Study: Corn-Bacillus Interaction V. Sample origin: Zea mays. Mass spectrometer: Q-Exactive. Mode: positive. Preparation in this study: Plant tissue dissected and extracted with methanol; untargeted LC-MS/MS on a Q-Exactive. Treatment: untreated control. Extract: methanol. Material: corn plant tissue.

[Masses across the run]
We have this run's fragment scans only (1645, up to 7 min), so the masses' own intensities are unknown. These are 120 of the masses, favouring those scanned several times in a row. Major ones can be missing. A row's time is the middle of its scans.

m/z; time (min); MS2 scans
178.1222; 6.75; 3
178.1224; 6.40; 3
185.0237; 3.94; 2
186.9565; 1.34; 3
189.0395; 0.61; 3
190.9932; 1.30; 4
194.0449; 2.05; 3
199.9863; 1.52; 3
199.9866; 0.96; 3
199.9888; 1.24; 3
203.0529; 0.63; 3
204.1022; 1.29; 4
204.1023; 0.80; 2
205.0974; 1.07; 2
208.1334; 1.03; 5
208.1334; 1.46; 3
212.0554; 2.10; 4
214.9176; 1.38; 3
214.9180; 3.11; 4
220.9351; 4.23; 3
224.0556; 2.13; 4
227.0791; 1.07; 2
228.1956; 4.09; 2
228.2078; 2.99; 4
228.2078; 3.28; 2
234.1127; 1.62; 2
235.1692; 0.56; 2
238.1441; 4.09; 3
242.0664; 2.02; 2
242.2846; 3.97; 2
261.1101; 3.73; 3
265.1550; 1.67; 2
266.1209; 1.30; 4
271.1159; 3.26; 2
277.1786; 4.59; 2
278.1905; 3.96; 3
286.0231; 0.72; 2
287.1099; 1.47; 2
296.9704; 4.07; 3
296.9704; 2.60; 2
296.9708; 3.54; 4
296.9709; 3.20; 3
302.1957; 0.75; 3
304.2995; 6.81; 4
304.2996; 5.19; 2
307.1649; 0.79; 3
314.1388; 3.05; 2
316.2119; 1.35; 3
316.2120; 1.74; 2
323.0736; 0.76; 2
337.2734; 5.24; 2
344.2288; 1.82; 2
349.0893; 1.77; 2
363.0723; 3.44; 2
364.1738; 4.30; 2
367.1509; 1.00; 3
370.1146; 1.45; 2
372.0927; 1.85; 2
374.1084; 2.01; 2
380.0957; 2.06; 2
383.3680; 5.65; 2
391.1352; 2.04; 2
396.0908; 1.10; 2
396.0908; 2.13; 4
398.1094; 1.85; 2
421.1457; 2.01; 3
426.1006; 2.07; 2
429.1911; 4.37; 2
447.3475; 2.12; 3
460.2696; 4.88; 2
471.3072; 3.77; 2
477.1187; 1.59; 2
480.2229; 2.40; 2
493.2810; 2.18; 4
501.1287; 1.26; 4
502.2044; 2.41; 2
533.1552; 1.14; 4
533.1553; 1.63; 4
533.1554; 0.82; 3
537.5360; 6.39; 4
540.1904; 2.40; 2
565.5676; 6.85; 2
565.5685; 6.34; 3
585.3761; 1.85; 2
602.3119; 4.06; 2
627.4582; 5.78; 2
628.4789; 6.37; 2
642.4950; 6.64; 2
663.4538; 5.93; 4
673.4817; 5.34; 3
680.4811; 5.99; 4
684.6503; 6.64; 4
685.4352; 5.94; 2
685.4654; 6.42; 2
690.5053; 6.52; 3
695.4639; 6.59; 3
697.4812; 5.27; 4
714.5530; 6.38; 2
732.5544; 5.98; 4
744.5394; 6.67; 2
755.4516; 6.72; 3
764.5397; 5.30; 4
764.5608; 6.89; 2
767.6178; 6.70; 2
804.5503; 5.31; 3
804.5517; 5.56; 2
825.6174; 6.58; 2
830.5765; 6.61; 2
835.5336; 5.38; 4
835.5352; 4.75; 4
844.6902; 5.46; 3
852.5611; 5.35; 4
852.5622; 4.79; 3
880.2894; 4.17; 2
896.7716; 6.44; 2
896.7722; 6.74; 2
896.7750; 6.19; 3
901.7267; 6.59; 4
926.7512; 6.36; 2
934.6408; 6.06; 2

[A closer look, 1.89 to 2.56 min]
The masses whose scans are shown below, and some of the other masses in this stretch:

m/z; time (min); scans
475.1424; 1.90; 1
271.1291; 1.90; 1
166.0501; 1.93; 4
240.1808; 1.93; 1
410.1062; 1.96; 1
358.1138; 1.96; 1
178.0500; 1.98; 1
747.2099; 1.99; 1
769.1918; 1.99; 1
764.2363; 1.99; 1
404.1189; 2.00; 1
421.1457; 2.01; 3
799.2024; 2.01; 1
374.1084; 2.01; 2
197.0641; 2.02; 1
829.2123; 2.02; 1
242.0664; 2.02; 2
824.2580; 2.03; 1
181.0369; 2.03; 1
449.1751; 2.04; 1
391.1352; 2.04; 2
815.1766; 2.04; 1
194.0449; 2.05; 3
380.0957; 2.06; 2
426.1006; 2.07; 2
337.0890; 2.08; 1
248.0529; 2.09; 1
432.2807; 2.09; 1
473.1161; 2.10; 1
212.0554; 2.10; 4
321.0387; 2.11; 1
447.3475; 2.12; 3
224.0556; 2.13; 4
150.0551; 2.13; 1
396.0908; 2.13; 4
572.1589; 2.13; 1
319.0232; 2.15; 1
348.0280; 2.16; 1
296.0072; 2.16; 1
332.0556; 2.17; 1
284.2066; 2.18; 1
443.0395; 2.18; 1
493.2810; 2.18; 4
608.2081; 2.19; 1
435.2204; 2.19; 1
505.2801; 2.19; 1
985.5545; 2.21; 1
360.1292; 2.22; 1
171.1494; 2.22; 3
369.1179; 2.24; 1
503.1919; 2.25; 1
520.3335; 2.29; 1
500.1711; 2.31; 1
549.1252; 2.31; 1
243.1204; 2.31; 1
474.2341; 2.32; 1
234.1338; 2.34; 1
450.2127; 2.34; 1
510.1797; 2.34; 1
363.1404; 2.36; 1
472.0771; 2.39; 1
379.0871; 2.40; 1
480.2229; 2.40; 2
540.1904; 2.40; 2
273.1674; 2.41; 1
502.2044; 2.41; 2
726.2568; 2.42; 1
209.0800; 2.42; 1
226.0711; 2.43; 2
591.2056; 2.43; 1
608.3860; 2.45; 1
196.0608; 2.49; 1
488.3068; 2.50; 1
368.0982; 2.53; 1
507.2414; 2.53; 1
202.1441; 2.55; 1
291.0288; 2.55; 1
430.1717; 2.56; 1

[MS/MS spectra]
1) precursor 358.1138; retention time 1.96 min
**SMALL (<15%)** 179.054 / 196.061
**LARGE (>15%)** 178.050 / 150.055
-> Likely HMBOA + O-Hex, COc1ccc2c(c1)OC(OC1OC(CO)C(O)C(O)C1O)C(=O)N2 or a close isomer (C15H19NO9, [M+H]+).
Assigned peaks:
  m/z 196.061 C9H10NO4+
  m/z 178.050 C9H8NO3+
  m/z 150.055 C8H8NO2+

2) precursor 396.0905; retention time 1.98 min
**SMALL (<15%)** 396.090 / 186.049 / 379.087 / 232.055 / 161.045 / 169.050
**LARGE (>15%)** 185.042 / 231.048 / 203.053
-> Likely DIMBOA + O-Hex, COc1ccc2c(c1)OC(OC1OC(CO)C(O)C(O)C1O)C(=O)N2O or a close isomer (C15H19NO10, [M+Na]+).
Assigned peaks:
  m/z 396.090 precursor
  m/z 231.048 C7H12NaO7+
  m/z 203.053 C6H12NaO6+
  m/z 185.042 C6H10NaO5+

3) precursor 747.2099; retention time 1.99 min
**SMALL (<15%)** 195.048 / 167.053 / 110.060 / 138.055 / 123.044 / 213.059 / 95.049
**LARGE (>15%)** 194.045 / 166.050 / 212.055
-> Tentative composition C30H39N2O20+.
Assigned peaks:
  m/z 212.055 C9H10NO5+
  m/z 194.045 C9H8NO4+
  m/z 166.050 C8H8NO3+
  m/z 138.055 C7H8NO2+
  m/z 110.060 C6H8NO+

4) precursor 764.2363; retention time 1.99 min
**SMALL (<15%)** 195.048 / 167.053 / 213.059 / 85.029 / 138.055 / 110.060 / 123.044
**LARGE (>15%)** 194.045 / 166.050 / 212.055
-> Tentative composition C30H42N3O20+. Another ion of the same compound would help confirm this.
Assigned peaks:
  m/z 212.055 C9H10NO5+
  m/z 194.045 C9H8NO4+
  m/z 166.050 C8H8NO3+
  m/z 138.055 C7H8NO2+
  m/z 85.029 C4H5O2+

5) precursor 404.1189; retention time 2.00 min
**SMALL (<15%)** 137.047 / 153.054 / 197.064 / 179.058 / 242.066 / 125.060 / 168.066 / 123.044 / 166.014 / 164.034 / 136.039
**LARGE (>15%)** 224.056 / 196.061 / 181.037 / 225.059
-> Tentatively COc1ccc2c(c1OC)OC(OC1OC(CO)C(O)C(O)C1O)C(=O)N2O or a related isomer (C16H21NO11, [M+H]+).
Assigned peaks:
  m/z 224.056 C10H10NO5+
  m/z 196.061 C9H10NO4+
  m/z 181.037 C8H7NO4+•
  m/z 153.054 C8H9O3+
  m/z 137.047 C7H7NO2+•

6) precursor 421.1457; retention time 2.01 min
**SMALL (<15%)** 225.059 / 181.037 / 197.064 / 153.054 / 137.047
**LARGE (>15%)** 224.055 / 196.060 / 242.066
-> Appears at about the same time as scan 5, and together they fit one molecule, C16H21NO11, as [M+H]+ there and [M+NH4]+ here. Likely COc1ccc2c(c1OC)OC(OC1OC(CO)C(O)C(O)C1O)C(=O)N2O or a close isomer (C16H21NO11, [M+NH4]+).
Assigned peaks:
  m/z 242.066 C10H12NO6+
  m/z 224.055 C10H10NO5+
  m/z 196.060 C9H10NO4+
  m/z 181.037 C8H7NO4+•
  m/z 153.054 C8H9O3+

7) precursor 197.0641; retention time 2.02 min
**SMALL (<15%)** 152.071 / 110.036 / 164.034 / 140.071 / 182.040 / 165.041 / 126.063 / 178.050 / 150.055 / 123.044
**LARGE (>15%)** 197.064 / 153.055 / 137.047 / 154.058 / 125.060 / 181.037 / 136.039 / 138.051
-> Likely formula C9H9NO4 ([M+H]+, ion C9H10NO4+). What was isolated is the M+1 isotope of that ion.

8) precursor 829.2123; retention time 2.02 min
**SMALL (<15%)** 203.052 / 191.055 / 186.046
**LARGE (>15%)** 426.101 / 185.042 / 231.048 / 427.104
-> Elutes with scan 6, and the two masses fit one molecule, C16H21NO11, as [M+NH4]+ there and [2M+Na]+ here. The ion is then C32H42N2NaO22+.
Assigned peaks:
  m/z 426.101 C16H21NNaO11+
  m/z 231.048 C7H12NaO7+
  m/z 203.052 C6H12NaO6+
  m/z 191.055 C7H11O6+
  m/z 185.042 C6H10NaO5+

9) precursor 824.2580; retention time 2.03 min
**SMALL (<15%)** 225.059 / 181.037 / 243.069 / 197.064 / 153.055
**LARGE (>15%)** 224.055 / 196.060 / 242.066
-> Appears at about the same time as scan 6, and the two masses fit one molecule, C16H21NO11, as [M+NH4]+ there and [2M+NH4]+ here. That would make the ion C32H46N3O22+.
Assigned peaks:
  m/z 242.066 C10H12NO6+
  m/z 224.055 C10H10NO5+
  m/z 196.060 C9H10NO4+
  m/z 181.037 C8H7NO4+•
  m/z 153.055 C8H9O3+

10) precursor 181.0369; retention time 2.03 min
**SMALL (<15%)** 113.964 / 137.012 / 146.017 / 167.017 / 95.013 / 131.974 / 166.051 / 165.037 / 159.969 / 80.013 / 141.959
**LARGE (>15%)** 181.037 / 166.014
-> Likely calcium adduct ion: CaC2H11N3O4+.

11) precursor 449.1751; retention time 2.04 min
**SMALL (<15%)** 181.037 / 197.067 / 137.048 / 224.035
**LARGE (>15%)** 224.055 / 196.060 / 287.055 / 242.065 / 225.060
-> Likely formula C18H25NO11 ([M+NH4]+, ion C18H29N2O11+).
Assigned peaks:
  m/z 287.055 C15H11O6+
  m/z 242.065 C10H12NO6+
  m/z 224.055 C10H10NO5+
  m/z 196.060 C9H10NO4+
  m/z 181.037 C8H7NO4+•

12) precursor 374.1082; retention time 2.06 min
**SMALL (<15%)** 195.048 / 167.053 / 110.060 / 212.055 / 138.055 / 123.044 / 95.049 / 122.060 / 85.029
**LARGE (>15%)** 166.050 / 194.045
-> Tentative: DIMBOA + O-Hex (C15H19NO10, [M+H]+), COc1ccc2c(c1)OC(OC1OC(CO)C(O)C(O)C1O)C(=O)N2O, or a close isomer.
Assigned peaks:
  m/z 212.055 C9H10NO5+
  m/z 194.045 C9H8NO4+
  m/z 166.050 C8H8NO3+
  m/z 138.055 C7H8NO2+
  m/z 122.060 C7H8NO+
  m/z 110.060 C6H8NO+
  m/z 95.049 C6H7O+
  m/z 85.029 C4H5O2+

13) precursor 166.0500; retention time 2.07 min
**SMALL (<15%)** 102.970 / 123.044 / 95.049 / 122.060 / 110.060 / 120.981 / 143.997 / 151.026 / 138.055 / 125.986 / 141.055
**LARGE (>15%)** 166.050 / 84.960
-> Ion formula C8H8NO3+; adduct and structure open. May be an in-source fragment.

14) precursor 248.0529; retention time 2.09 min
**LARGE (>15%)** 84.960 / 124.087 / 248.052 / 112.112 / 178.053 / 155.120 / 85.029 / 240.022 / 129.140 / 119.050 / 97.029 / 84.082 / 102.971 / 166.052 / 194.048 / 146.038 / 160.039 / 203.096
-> Tentative composition C10H11NNaO5+. This scan alone may not settle the call. Much of the strong signal is not assigned to this ion.

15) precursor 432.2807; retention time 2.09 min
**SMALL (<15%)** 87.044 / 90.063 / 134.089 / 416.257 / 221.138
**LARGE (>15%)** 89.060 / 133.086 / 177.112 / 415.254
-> [M+NH4]+ of C18H38O10, probably Nonaethylene glycol, OCCOCCOCCOCCOCCOCCOCCOCCOCCO.
Structure candidates for C18H38O10 [M+NH4]+, most likely first:
  Nonaethylene glycol, OCCOCCOCCOCCOCCOCCOCCOCCOCCO 0.88
  something else 0.12
Assigned peaks:
  m/z 415.254 C18H39O10+ (loss of NH3)
  m/z 177.112 C8H17O4+
  m/z 133.086 C6H13O3+
  m/z 89.060 C4H9O2+
  m/z 87.044 C4H7O2+

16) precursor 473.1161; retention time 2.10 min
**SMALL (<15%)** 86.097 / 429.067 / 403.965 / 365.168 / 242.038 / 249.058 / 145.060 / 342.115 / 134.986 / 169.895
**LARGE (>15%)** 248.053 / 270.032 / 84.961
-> Tentative composition C20H22N2NaO10+. Another ion of the same compound would help confirm this.
Assigned peaks:
  m/z 248.053 C10H11NNaO5+
  m/z 145.060 C5H9N2O3+
  m/z 86.097 C5H12N+

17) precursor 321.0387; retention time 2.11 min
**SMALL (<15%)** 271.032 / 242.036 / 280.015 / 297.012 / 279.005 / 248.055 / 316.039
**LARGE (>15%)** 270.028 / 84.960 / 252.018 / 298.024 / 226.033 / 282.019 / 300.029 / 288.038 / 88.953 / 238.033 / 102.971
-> Likely calcium adduct ion: CaC12H13N2O6+.

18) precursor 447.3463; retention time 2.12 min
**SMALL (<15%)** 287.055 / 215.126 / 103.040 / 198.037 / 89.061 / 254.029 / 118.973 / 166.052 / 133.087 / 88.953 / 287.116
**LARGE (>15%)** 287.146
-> Tentative composition C28H47O4+. This scan alone may not settle the call. Much of the strong signal is not assigned to this ion.

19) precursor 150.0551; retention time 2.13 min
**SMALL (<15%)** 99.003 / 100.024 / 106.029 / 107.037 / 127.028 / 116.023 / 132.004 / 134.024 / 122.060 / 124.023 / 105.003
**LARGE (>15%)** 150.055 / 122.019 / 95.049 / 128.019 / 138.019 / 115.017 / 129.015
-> Tentative composition C8H8NO2+.

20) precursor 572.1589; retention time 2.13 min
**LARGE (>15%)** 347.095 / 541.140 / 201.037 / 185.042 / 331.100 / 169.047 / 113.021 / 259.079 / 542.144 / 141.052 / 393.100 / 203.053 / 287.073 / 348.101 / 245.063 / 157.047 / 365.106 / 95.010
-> Tentative composition C22H31NNaO15+.
Assigned peaks:
  m/z 541.140 C21H28NNaO14+•
  m/z 393.100 C13H22NaO12+
  m/z 365.106 C12H22NaO11+
  m/z 347.095 C12H20NaO10+
  m/z 331.100 C12H20NaO9+
  m/z 259.079 C9H16NaO7+
  m/z 245.063 C8H14NaO7+
  m/z 203.053 C6H12NaO6+
  m/z 201.037 C6H10NaO6+
  m/z 185.042 C6H10NaO5+
  m/z 169.047 C6H10NaO4+
  m/z 157.047 C5H10NaO4+
  m/z 141.052 C5H10NaO3+
  m/z 113.021 C3H6NaO3+
  m/z 95.010 C3H4NaO2+

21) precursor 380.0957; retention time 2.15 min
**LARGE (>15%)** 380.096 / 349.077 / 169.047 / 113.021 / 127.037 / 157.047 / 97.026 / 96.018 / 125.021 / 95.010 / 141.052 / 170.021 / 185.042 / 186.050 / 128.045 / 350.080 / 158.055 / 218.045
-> Likely formula C15H19NO9 ([M+Na]+, ion C15H19NNaO9+).
Structure candidates for C15H19NO9 [M+Na]+, most likely first:
  CON1C(=O)C(OC2OC(CO)C(O)C(O)C2O)Oc2ccccc21 0.45
  something else 0.55
Assigned peaks:
  m/z 380.096 precursor
  m/z 349.077 C14H16NNaO8+•
  m/z 218.045 C11H8NO4+
  m/z 185.042 C6H10NaO5+
  m/z 170.021 C8H5NNaO2+
  m/z 169.047 C6H10NaO4+
  m/z 157.047 C5H10NaO4+
  m/z 141.052 C5H10NaO3+
  m/z 127.037 C4H8NaO3+
  m/z 125.021 C4H6NaO3+
  m/z 113.021 C3H6NaO3+
  m/z 97.026 C3H6NaO2+
  m/z 95.010 C3H4NaO2+

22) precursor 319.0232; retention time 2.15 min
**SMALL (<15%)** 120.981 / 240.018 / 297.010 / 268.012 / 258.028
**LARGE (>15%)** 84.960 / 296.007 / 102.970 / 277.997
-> Likely calcium adduct ion: CaC12H11N2O6+.

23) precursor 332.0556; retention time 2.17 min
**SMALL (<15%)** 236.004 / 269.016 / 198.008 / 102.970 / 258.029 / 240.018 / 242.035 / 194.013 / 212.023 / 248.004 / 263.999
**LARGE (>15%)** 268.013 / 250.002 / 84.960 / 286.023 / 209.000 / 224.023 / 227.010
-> Likely metal adduct ion.

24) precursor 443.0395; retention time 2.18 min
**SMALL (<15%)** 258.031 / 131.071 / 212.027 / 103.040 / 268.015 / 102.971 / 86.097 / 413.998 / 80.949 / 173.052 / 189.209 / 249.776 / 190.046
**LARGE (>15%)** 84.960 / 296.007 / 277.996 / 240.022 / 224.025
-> Unknown.

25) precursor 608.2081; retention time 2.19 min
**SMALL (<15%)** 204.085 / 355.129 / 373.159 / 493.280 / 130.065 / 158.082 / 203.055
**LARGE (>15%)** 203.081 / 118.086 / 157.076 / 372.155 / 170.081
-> Low-mass fragments fit 170.081 C8H12NO3+, 157.076 C10H9N2+, 118.086 C5H12NO2+.

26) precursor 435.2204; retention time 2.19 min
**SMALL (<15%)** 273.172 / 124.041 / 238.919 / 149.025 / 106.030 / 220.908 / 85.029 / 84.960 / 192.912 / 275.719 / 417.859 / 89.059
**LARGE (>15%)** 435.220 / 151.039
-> Likely formula C18H36O10 ([M+Na]+, ion C18H36NaO10+). This scan alone may not settle the call.
Assigned peaks:
  m/z 435.220 precursor
  m/z 151.039 C8H7O3+
  m/z 89.059 C4H9O2+
  m/z 85.029 C4H5O2+

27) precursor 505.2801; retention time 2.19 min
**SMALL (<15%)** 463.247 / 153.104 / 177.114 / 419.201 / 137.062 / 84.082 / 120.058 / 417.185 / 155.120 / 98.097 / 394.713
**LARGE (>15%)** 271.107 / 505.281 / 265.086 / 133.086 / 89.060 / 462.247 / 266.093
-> Tentative composition C29H37N4O4+. This scan alone may not settle the call.
Assigned peaks:
  m/z 505.281 precursor
  m/z 463.247 C27H33N3O4+•
  m/z 271.107 C15H15N2O3+
  m/z 266.093 C15H12N3O2+
  m/z 265.086 C17H13O3+
  m/z 84.082 C5H10N+

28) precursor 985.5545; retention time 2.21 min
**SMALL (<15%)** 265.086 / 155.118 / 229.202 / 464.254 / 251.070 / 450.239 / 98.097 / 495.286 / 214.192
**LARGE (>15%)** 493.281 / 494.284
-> Tentative composition C56H73N8O8+.
Assigned peaks:
  m/z 464.254 C27H34N3O4+
  m/z 450.239 C26H32N3O4+
  m/z 251.070 C16H11O3+
  m/z 229.202 C11H25N4O+
  m/z 155.118 C8H15N2O+

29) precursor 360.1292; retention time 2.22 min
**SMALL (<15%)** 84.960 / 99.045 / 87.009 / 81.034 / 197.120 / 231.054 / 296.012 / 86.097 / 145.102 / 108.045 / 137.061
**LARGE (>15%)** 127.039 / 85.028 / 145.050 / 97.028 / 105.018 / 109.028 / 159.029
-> Likely O=C(O)CC(=O)OCC1OC(Oc2ccccc2)C(O)C(O)C1O or a close isomer (C15H18O9, [M+NH4]+).
Assigned peaks:
  m/z 231.054 C12H9NO4+•
  m/z 197.120 C14H15N+•
  m/z 159.029 C6H7O5+
  m/z 145.050 C6H9O4+
  m/z 127.039 C6H7O3+
  m/z 109.028 C6H5O2+
  m/z 105.018 C3H5O4+
  m/z 99.045 C5H7O2+
  m/z 97.028 C5H5O2+
  m/z 87.009 C3H3O3+
  m/z 85.028 C4H5O2+
  m/z 81.034 C5H5O+

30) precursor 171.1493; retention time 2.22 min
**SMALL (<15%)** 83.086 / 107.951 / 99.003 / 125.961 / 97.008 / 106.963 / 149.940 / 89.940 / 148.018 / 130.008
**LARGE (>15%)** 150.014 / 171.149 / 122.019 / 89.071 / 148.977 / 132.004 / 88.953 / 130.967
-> Tentative composition C9H19N2O+. Another ion of the same compound would help confirm this. Much of the strong signal is not assigned to this ion.

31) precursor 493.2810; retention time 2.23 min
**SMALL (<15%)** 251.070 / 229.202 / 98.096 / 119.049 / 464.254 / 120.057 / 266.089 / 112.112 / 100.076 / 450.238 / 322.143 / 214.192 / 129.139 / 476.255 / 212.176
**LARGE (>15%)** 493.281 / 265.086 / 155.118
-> Tentatively O=C1C2c3cc(ccc3OC2c2ccc(O)cc2)C2CC(O)=NCCCN1CCCCNCCCN2 or a related isomer (C28H36N4O4, [M+H]+).
Structure candidates for C28H36N4O4 [M+H]+, most likely first:
  O=C1C2c3cc(ccc3OC2c2ccc(O)cc2)C2CC(O)=NCCCN1CCCCNCCCN2 0.35
  O=C1CC2NCCCNCCCCN(CCCN1)C(=O)C=Cc1ccc(O)c(c1)Oc1ccc2cc1 0.12
  O=C1CC2NCCCNCCCCN(CCCN1)C(=O)C1c3c(cccc32)OC1c1ccc(O)cc1 0.11
  O=C1CC2NCCCCNCCCN(CCCN1)C(=O)C1c3cc2ccc3OC1c1ccc(O)cc1 0.06
  something else 0.36
Assigned peaks:
  m/z 493.281 precursor
  m/z 476.255 C28H34N3O4+ (loss of NH3)
  m/z 464.254 C27H34N3O4+ (loss of CH3N)
  m/z 450.238 C26H32N3O4+ (loss of C2H5N)
  m/z 322.143 C20H20NO3+
  m/z 265.086 C17H13O3+
  m/z 251.070 C16H11O3+
  m/z 229.202 C11H25N4O+
  m/z 214.192 C11H24N3O+
  m/z 212.176 C11H22N3O+
  m/z 155.118 C8H15N2O+
  m/z 129.139 C7H17N2+
  m/z 120.057 C8H8O+•
  m/z 119.049 C8H7O+
  m/z 112.112 C7H14N+
  m/z 100.076 C5H10NO+
  m/z 98.096 C6H12N+

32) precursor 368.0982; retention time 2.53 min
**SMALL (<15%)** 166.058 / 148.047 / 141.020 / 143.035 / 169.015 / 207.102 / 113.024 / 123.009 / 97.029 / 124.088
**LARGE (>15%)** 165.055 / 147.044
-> Likely formula C16H14O9 ([M+NH4]+, ion C16H18NO9+).
Assigned peaks:
  m/z 207.102 C12H15O3+
  m/z 165.055 C9H9O3+
  m/z 147.044 C9H7O2+
  m/z 113.024 C5H5O3+
  m/z 97.029 C5H5O2+

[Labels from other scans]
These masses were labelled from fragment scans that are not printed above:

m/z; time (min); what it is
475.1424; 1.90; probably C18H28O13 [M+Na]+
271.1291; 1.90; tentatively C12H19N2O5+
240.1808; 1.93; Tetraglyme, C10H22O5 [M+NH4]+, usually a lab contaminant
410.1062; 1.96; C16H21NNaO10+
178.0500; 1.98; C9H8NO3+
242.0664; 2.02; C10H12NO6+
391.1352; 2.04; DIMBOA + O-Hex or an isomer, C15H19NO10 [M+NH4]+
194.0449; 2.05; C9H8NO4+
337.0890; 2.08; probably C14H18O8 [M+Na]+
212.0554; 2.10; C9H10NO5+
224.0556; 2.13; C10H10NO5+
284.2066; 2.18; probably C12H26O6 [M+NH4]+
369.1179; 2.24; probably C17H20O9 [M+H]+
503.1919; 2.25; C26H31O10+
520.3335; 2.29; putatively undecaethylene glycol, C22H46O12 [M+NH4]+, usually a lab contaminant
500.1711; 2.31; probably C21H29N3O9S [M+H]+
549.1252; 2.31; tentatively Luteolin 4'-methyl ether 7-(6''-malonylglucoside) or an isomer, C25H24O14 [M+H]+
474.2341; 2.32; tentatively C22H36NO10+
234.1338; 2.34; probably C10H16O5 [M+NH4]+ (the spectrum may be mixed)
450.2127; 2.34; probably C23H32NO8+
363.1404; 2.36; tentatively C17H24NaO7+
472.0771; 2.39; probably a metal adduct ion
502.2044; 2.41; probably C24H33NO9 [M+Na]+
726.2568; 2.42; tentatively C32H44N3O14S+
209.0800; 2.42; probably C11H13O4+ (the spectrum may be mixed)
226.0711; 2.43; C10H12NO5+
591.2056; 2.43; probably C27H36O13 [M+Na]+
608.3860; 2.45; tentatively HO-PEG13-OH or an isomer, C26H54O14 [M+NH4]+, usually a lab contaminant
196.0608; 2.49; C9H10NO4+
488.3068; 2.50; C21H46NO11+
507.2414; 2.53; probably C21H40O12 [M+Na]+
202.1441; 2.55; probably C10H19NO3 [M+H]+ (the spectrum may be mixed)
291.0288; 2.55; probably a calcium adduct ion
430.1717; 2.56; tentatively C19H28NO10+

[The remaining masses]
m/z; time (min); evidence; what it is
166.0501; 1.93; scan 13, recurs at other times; probably C8H8NO3+ (perhaps background, or a peak's tail)
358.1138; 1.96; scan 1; likely HMBOA + O-Hex or an isomer, C15H19NO9 [M+H]+
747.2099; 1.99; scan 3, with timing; probably [2M+H]+ of the molecule that gives 391.1352 (DIMBOA + O-Hex or an isomer)
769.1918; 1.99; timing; probably [2M+Na]+ of the molecule that gives 391.1352 (DIMBOA + O-Hex or an isomer)
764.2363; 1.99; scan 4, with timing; probably [2M+NH4]+ of the molecule that gives 391.1352 (DIMBOA + O-Hex or an isomer)
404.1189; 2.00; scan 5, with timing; probably [M+H]+ of the molecule that gives 421.1457 (C16H21NO11)
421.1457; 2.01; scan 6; likely COc1ccc2c(c1OC)OC(OC1OC(CO)C(O)C(O)C1O)C(=O)N2O or an isomer, C16H21NO11 [M+NH4]+
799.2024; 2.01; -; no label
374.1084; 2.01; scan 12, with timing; probably [M+H]+ of the molecule that gives 391.1352 (DIMBOA + O-Hex or an isomer)
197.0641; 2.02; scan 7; perhaps an isotope peak of C9H10NO4+
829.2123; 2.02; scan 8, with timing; probably [2M+Na]+ of the molecule that gives 421.1457 (C16H21NO11)
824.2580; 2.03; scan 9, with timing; probably [2M+NH4]+ of the molecule that gives 421.1457 (C16H21NO11)
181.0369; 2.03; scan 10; probably a calcium adduct ion
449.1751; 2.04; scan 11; probably C18H25NO11 [M+NH4]+
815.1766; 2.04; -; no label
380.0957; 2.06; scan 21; probably C15H19NO9 [M+Na]+
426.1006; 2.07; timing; probably [M+Na]+ of the molecule that gives 421.1457 (C16H21NO11)
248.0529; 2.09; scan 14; tentatively C10H11NNaO5+ (the spectrum may be mixed)
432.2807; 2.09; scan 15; likely Nonaethylene glycol, C18H38O10 [M+NH4]+, usually a lab contaminant
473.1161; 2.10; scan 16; tentatively C20H22N2NaO10+
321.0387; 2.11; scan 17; probably a calcium adduct ion
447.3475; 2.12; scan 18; tentatively C28H47O4+ (the spectrum may be mixed)
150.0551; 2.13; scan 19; tentatively C8H8NO2+
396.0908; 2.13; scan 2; likely DIMBOA + O-Hex or an isomer, C15H19NO10 [M+Na]+
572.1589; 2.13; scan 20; tentatively C22H31NNaO15+
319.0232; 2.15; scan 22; probably a calcium adduct ion
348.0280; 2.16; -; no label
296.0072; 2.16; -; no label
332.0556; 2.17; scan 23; probably a metal adduct ion
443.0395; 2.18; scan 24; no label
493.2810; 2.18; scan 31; tentatively O=C1C2c3cc(ccc3OC2c2ccc(O)cc2)C2CC(O)=NCCCN1CCCCNCCCN2 or an isomer, C28H36N4O4 [M+H]+
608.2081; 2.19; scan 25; no label
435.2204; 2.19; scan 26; probably C18H36O10 [M+Na]+
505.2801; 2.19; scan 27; tentatively C29H37N4O4+
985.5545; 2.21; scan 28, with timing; probably [2M+H]+ of the molecule that gives 493.2810 (C28H36N4O4)
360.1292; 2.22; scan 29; likely O=C(O)CC(=O)OCC1OC(Oc2ccccc2)C(O)C(O)C1O or an isomer, C15H18O9 [M+NH4]+
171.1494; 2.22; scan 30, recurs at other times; tentatively C9H19N2O+ (the spectrum may be mixed) (perhaps background, or a peak's tail)
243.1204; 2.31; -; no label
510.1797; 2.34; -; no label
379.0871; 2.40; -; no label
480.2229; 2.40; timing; probably [M+H]+ of the molecule that gives 502.2044 (C24H33NO9)
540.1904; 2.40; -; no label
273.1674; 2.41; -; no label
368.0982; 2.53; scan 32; probably C16H14O9 [M+NH4]+

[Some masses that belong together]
- At 2.01 min, 5 masses probably come from one molecule, likely COc1ccc2c(c1OC)OC(OC1OC(CO)C(O)C(O)C1O)C(=O)N2O or an isomer (C16H21NO11): 421.1457 [M+NH4]+, 404.1189 [M+H]+, 426.1006 [M+Na]+, 829.2123 [2M+Na]+ and 824.2580 [2M+NH4]+.
- At 2.04 min, 5 masses probably come from one molecule, DIMBOA + O-Hex or an isomer (C15H19NO10): 391.1352 [M+NH4]+, 374.1084 [M+H]+, 747.2099 [2M+H]+, 769.1918 [2M+Na]+ and 764.2363 [2M+NH4]+.
- At 2.18 min, 2 masses probably come from one molecule, tentatively O=C1C2c3cc(ccc3OC2c2ccc(O)cc2)C2CC(O)=NCCCN1CCCCNCCCN2 or an isomer (C28H36N4O4): 493.2810 [M+H]+ and 985.5545 [2M+H]+.
- At 2.41 min, 2 masses probably come from one molecule, C24H33NO9: 502.2044 [M+Na]+ and 480.2229 [M+H]+.